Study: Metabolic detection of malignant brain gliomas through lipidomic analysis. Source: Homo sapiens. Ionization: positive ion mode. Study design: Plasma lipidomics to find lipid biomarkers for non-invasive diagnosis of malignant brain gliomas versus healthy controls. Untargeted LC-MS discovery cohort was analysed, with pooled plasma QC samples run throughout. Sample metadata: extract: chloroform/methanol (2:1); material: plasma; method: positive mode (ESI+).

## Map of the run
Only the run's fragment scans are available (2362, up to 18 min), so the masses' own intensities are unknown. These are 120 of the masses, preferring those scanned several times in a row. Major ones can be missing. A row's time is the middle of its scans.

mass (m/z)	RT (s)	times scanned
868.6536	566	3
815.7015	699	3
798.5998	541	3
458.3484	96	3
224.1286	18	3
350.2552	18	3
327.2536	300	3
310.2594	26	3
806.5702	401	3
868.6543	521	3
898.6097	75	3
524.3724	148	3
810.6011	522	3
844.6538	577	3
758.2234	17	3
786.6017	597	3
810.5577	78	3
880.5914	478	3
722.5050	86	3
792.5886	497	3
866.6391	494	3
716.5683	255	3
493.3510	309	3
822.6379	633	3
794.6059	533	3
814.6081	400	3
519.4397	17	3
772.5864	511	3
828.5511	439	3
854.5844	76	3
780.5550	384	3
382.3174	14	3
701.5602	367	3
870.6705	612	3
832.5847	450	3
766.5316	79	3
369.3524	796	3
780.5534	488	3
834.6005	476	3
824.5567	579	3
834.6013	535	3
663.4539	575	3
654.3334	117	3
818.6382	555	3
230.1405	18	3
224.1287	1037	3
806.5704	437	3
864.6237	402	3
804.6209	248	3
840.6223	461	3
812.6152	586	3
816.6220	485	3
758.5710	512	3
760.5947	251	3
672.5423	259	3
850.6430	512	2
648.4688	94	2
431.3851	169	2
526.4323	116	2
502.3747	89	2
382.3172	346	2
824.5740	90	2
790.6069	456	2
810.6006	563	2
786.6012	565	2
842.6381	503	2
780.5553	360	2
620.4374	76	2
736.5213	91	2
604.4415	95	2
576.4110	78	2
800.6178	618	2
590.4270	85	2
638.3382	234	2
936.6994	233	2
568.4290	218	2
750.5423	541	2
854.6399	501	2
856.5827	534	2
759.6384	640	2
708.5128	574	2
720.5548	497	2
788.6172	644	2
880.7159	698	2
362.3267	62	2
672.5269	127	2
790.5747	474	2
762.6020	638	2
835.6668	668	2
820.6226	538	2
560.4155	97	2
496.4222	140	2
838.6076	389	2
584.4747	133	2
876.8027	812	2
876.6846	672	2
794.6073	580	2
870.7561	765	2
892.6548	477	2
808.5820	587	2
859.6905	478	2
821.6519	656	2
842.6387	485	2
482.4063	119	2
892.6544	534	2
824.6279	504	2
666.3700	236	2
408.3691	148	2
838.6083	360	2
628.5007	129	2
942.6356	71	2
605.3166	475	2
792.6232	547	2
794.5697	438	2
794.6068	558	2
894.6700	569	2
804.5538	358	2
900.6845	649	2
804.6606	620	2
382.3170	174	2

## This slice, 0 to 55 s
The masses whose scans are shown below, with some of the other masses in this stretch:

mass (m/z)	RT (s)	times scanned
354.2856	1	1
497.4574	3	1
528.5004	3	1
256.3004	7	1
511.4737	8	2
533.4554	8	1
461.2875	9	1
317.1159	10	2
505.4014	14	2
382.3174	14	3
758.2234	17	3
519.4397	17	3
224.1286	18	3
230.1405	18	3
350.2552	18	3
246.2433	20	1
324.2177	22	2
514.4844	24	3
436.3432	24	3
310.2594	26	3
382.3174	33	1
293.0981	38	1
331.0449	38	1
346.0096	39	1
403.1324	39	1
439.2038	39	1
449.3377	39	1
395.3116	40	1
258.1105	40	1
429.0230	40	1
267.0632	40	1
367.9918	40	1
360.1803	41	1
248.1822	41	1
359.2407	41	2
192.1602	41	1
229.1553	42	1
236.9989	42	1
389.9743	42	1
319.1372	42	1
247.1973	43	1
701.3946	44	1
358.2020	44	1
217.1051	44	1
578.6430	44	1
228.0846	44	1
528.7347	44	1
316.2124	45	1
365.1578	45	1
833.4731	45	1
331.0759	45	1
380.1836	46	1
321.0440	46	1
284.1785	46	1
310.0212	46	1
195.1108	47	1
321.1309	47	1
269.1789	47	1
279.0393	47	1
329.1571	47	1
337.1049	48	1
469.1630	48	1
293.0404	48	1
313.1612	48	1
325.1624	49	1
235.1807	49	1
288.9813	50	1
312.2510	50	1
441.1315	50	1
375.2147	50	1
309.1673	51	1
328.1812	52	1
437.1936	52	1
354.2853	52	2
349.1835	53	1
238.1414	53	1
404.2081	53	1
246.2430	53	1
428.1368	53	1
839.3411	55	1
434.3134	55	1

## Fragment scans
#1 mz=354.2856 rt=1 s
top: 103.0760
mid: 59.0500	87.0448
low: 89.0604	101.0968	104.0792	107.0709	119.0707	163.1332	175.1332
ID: C17H40NO6+; most likely C17H36O6 as [M+NH4]+. No structure assigned. (p = 0.95). Likely class: Organooxygen compounds.
Ranked candidates for C17H36O6 [M+NH4]+:
CCCCOCCOCCOCOCCOCCOCCCC: 42%
not listed: 58%
Peak formulas, by exact mass:
175.1332 C9H19O3+
103.0760 C5H11O2+
87.0448 C4H7O2+
59.0500 C3H7O+

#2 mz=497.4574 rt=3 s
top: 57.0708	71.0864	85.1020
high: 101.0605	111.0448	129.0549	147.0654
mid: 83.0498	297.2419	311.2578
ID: The ion is C31H61O4+. (p = 0.99). Likely class: Fatty Acyls.
Peak formulas, by exact mass:
147.0654 C6H11O4+
129.0549 C6H9O3+
111.0448 C6H7O2+
101.0605 C5H9O2+
85.1020 C6H13+
83.0498 C5H7O+
71.0864 C5H11+
57.0708 C4H9+

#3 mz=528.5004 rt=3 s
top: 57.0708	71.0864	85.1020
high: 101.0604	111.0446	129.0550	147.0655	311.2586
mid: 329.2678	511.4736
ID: C32H66NO4+; most likely C32H62O4 as [M+NH4]+. No structure assigned. (p = 0.99). Likely class: Fatty Acyls.
Ranked candidates for C32H62O4 [M+NH4]+:
bis(11-methyldodecyl) hexanedioate, CC(C)CCCCCCCCCCOC(=O)CCCCC(=O)OCCCCCCCCCCC(C)C: 23%
ditridecyl hexanedioate, CCCCCCCCCCCCCOC(=O)CCCCC(=O)OCCCCCCCCCCCCC: 6%
bis(3-butylnonyl) hexanedioate, CCCCCCC(CCCC)CCOC(=O)CCCCC(=O)OCCC(CCCC)CCCCCC: 5%
not listed: 66%
Peak formulas, by exact mass:
511.4736 C32H63O4+ (loss of NH3)
147.0655 C6H11O4+
129.0550 C6H9O3+
111.0446 C6H7O2+
101.0604 C5H9O2+
85.1020 C6H13+
71.0864 C5H11+
57.0708 C4H9+

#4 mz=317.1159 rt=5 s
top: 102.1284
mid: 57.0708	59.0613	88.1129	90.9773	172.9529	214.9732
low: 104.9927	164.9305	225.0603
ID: Fragments with one fitting formula: 102.1284 C6H16N+, 88.1129 C5H14N+, 59.0613 C2H7N2+, 57.0708 C4H9+. No confident formula. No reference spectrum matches.

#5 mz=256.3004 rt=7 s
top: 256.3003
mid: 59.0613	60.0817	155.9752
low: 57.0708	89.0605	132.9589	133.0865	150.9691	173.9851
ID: Best ion formula, uncertain: C17H38N+.

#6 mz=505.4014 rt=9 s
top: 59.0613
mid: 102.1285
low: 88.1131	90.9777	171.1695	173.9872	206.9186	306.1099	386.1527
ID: Best ion formula, uncertain: C30H53N2O4+. This ion alone may not settle the call. (p = 0.65).
Peak formulas, by exact mass:
102.1285 C6H16N+
59.0613 C2H7N2+

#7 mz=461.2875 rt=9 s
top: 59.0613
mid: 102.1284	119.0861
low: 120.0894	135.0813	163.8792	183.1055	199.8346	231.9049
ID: Fragments with one fitting formula: 119.0861 C9H11+, 102.1284 C6H16N+, 59.0613 C2H7N2+. Ranked ion formulas (unconfirmed): C22H41N2O8+, score 0.08. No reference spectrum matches.

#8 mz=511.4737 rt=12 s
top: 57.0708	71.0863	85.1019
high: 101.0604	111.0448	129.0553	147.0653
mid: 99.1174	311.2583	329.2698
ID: The ion is C32H63O4+. (p = 0.98). Likely class: Fatty Acyls.
Peak formulas, by exact mass:
329.2698 C19H37O4+
311.2583 C19H35O3+
147.0653 C6H11O4+
129.0553 C6H9O3+
111.0448 C6H7O2+
101.0604 C5H9O2+
99.1174 C7H15+
85.1019 C6H13+
71.0863 C5H11+
57.0708 C4H9+

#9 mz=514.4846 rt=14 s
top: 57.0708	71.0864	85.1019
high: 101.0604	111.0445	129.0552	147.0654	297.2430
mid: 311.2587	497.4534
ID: C31H64NO4+; most likely C31H60O4 as [M+NH4]+. No structure assigned. (p = 0.99). Likely class: Fatty Acyls.
Ranked candidates for C31H60O4 [M+NH4]+:
1-O-dodecyl 6-O-tridecyl hexanedioate, CCCCCCCCCCCCCOC(=O)CCCCC(=O)OCCCCCCCCCCCC: 11%
CC(C)CCCCCCCCCCOC(=O)CCCCC(=O)OCCCCCCCCCC(C)C (in silico): 4%
not listed: 85%
Peak formulas, by exact mass:
147.0654 C6H11O4+
129.0552 C6H9O3+
111.0445 C6H7O2+
101.0604 C5H9O2+
85.1019 C6H13+
71.0864 C5H11+
57.0708 C4H9+

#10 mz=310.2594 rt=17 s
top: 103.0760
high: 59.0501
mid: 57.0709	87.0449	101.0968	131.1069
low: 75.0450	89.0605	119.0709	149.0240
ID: C15H36NO5+; most likely C15H32O5 as [M+NH4]+. No structure assigned. (p = 0.97). Likely class: Organooxygen compounds.
Ranked candidates for C15H32O5 [M+NH4]+:
CCCCOCCOCCOCOCCOCCCC (in silico): 19%
not listed: 81%
Peak formulas, by exact mass:
131.1069 C7H15O2+
119.0709 C5H11O3+
103.0760 C5H11O2+
101.0968 C6H13O+
87.0449 C4H7O2+
59.0501 C3H7O+
57.0709 C4H9+

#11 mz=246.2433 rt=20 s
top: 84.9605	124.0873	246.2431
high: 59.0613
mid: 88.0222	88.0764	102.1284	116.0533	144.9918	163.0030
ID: C14H32NO2+; most likely C14H28O2 as [M+NH4]+. No structure assigned.

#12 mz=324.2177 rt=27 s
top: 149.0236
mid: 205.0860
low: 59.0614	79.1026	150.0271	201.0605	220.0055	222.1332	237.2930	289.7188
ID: The ion is C18H30NO4+. (p = 0.97). Likely class: Benzene and substituted derivatives. A better scan would help confirm this.
Ranked candidates for C18H26O4 [M+NH4]+:
Dipentyl phthalate, CCCCCOC(=O)c1ccccc1C(=O)OCCCCC: 27%
CCC(C)COC(=O)c1ccccc1C(=O)OCC(C)CC: 4%
Diisopentyl phthalate, CC(C)CCOC(=O)c1ccccc1C(=O)OCCC(C)C: 4%
Monoisodecyl phthalate, CC(C)CCCCCCCOC(=O)c1ccccc1C(=O)O: 3%
not listed: 62%
Peak formulas, by exact mass:
149.0236 C8H5O3+

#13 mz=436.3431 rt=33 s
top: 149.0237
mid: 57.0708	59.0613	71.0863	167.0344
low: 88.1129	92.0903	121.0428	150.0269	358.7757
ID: C26H46NO4+; most likely C26H42O4 as [M+NH4]+. No structure assigned. (p = 0.95). Likely class: Benzene and substituted derivatives.
Peak formulas, by exact mass:
167.0344 C8H7O4+
149.0237 C8H5O3+
71.0863 C5H11+
57.0708 C4H9+

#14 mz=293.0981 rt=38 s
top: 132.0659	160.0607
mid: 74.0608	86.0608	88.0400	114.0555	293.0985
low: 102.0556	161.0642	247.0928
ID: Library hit: EDTA; C10H16N2O8; [M+H]+; O=C(O)CN(CCN(CC(=O)O)CC(=O)O)CC(=O)O. Class: Organic acids and derivatives / Carboxylic acids and derivatives.
Peak formulas, by exact mass:
293.0985 C10H17N2O8+ (precursor)
247.0928 C9H15N2O6+ (loss of CH2O2)
160.0607 C6H10NO4+
132.0659 C5H10NO3+
114.0555 C5H8NO2+
102.0556 C4H8NO2+
88.0400 C3H6NO2+
86.0608 C4H8NO+
74.0608 C3H8NO+

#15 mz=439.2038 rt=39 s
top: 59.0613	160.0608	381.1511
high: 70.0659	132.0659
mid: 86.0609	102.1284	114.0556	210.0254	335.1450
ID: Fragments with one fitting formula: 132.0659 C5H10NO3+, 114.0556 C5H8NO2+, 102.1284 C6H16N+, 86.0609 C4H8NO+, 70.0659 C4H8N+, 59.0613 C2H7N2+. No confident formula. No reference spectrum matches.

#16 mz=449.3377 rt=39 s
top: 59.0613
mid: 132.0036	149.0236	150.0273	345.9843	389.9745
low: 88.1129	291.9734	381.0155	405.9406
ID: Fragments with one fitting formula: 59.0613 C2H7N2+. Ranked ion formulas (unconfirmed): C26H45N2O4+, score 0.19. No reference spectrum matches.

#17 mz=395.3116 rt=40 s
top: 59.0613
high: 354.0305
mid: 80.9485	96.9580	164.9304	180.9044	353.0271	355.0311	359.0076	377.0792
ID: Best ion formula, uncertain: C19H43N2O6+. This ion alone may not settle the call. (p = 0.90).
Peak formulas, by exact mass:
59.0613 C2H7N2+

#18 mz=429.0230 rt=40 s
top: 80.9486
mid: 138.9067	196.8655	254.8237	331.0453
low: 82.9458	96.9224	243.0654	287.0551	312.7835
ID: Reads as inorganic or metal-containing ion. (p = 0.80)

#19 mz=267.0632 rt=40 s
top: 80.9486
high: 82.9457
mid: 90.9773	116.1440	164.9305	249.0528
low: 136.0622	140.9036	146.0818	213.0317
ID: Mass differences fit H2O to 249.0528. No confident formula. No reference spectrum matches.

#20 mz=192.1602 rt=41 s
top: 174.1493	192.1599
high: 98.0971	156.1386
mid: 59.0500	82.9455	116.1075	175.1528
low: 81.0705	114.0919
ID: Putatively Triisopropanolamine (C9H21NO3, [M+H]+): OC(C)CN(CC(C)O)CC(C)O.
Peak formulas, by exact mass:
192.1599 C9H22NO3+ (precursor)
174.1493 C9H20NO2+ (loss of H2O)
156.1386 C9H18NO+ (loss of 2 H2O)
116.1075 C6H14NO+ (loss of C3H8O2)
114.0919 C6H12NO+
98.0971 C6H12N+
81.0705 C6H9+
59.0500 C3H7O+

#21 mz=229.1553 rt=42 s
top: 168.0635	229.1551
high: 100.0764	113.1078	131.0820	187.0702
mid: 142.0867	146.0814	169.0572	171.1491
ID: Best ion formula, uncertain: C11H21N2O3+. A better scan would help confirm this.

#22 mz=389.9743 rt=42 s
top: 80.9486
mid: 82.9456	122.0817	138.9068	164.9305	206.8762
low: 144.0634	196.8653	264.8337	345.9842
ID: Reads as inorganic or metal-containing ion. (p = 0.80)

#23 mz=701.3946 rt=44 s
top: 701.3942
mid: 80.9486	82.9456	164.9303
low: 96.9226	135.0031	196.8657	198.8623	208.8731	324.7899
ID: Best ion formula, uncertain: C30H62NaO16+. This ion alone may not settle the call.

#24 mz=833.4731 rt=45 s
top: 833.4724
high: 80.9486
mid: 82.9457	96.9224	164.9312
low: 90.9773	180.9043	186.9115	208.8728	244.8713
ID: Best ion formula, uncertain: C36H74NaO19+. This ion alone may not settle the call.

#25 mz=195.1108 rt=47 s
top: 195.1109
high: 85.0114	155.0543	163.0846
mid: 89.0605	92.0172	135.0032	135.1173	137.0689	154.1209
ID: Mass differences fit CH4O to 163.0846. Fragments with one fitting formula: 89.0605 C4H9O2+. No confident formula. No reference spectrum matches.

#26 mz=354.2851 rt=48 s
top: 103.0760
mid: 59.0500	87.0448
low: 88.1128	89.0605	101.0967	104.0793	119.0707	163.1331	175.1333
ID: C17H40NO6+; most likely C17H36O6 as [M+NH4]+. No structure assigned. (p = 0.94). Likely class: Organooxygen compounds.
Ranked candidates for C17H36O6 [M+NH4]+:
CCCCOCCOCCOCOCCOCCOCCCC: 42%
not listed: 58%
Peak formulas, by exact mass:
175.1333 C9H19O3+
103.0760 C5H11O2+
87.0448 C4H7O2+
59.0500 C3H7O+

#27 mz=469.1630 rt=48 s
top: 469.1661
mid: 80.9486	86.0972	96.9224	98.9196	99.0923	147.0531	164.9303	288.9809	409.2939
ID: Fragments with one fitting formula: 99.0923 C5H11N2+, 86.0972 C5H12N+. No confident formula. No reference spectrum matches.

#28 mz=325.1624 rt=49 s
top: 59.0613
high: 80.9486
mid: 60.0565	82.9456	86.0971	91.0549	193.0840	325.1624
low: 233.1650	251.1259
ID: Fragments with one fitting formula: 91.0549 C7H7+, 86.0971 C5H12N+, 59.0613 C2H7N2+. Ranked ion formulas (unconfirmed): C13H21N6O4+, score 0.16. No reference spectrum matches.

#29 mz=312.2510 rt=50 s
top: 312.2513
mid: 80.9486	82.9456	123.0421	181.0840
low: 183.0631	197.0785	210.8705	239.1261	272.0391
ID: The ion is C16H35NNaO3+. This ion alone may not settle the call.

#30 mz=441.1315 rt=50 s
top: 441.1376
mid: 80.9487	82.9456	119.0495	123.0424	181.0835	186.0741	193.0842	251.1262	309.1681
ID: No confident formula. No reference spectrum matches.

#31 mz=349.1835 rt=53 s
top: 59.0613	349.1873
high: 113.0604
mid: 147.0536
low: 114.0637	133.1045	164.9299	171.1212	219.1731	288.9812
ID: Fragments with one fitting formula: 113.0604 C6H9O2+, 59.0613 C2H7N2+. No confident formula. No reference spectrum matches.

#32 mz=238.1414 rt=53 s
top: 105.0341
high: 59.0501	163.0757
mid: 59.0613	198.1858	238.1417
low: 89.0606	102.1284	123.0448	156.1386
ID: Fragments with one fitting formula: 59.0613 C2H7N2+, 59.0501 C3H7O+. No confident formula. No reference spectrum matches.

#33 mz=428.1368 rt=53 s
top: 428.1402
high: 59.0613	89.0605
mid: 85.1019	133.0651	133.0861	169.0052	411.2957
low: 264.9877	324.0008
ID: Fragments with one fitting formula: 89.0605 C4H9O2+, 85.1019 C6H13+, 59.0613 C2H7N2+. No confident formula. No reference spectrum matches.

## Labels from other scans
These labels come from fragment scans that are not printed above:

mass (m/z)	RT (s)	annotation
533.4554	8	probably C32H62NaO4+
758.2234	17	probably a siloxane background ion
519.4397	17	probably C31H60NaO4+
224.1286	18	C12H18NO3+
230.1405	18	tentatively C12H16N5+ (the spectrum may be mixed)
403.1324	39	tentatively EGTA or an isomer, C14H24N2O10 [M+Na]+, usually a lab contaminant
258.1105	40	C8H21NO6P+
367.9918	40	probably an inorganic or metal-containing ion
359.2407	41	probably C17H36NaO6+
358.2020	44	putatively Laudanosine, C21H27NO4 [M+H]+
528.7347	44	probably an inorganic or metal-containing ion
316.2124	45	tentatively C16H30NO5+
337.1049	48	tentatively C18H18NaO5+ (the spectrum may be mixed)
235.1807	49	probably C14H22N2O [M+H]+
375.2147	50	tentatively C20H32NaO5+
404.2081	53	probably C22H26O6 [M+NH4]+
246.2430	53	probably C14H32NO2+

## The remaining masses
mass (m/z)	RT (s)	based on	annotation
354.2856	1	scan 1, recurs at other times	probably C17H36O6 [M+NH4]+ (perhaps background, or a peak's tail)
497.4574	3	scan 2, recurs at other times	C31H61O4+ (perhaps background, or a peak's tail)
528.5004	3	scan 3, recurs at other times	probably C32H62O4 [M+NH4]+ (perhaps background, or a peak's tail)
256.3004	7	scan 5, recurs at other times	tentatively C17H38N+ (perhaps background, or a peak's tail)
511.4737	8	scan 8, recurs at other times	C32H63O4+ (perhaps background, or a peak's tail)
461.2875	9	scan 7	no label
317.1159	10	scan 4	no label
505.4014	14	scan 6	tentatively C30H53N2O4+
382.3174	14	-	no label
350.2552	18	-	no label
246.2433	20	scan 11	probably C14H28O2 [M+NH4]+
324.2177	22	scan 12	probably C18H30NO4+
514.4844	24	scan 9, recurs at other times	probably C31H60O4 [M+NH4]+ (perhaps background, or a peak's tail)
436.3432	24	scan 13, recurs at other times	probably C26H42O4 [M+NH4]+ (perhaps background, or a peak's tail)
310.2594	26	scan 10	probably C15H32O5 [M+NH4]+
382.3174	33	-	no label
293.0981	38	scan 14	putatively EDTA, C10H16N2O8 [M+H]+, usually a lab contaminant
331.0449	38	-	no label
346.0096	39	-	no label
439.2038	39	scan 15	no label
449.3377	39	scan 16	no label
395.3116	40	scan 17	tentatively C19H43N2O6+
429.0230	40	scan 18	probably an inorganic or metal-containing ion
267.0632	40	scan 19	no label
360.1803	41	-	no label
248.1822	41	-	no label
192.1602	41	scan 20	putatively Triisopropanolamine, C9H21NO3 [M+H]+, usually a lab contaminant
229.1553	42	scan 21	tentatively C11H21N2O3+
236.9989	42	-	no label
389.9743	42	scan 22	probably an inorganic or metal-containing ion
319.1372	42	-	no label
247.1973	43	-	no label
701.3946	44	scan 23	tentatively C30H62NaO16+
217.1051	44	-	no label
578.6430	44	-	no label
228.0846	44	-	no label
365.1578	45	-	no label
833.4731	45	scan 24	tentatively C36H74NaO19+
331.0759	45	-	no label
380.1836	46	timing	probably [M+Na]+ of the molecule that gives 358.2020 (putatively Laudanosine)
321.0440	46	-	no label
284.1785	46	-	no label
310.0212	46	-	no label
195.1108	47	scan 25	no label
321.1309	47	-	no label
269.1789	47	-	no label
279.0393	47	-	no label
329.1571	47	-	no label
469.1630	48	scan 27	no label
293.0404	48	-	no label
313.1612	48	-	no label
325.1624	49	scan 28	no label
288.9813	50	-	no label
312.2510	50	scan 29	probably C16H35NNaO3+
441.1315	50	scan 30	no label
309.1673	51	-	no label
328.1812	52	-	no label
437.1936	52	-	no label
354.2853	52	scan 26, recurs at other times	probably C17H36O6 [M+NH4]+ (perhaps background, or a peak's tail)
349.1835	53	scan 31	no label
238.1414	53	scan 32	no label
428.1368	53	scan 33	no label
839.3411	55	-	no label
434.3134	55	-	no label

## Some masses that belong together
- At 44 s, 2 masses probably come from one molecule, putatively Laudanosine (C21H27NO4): 358.2020 [M+H]+ and 380.1836 [M+Na]+.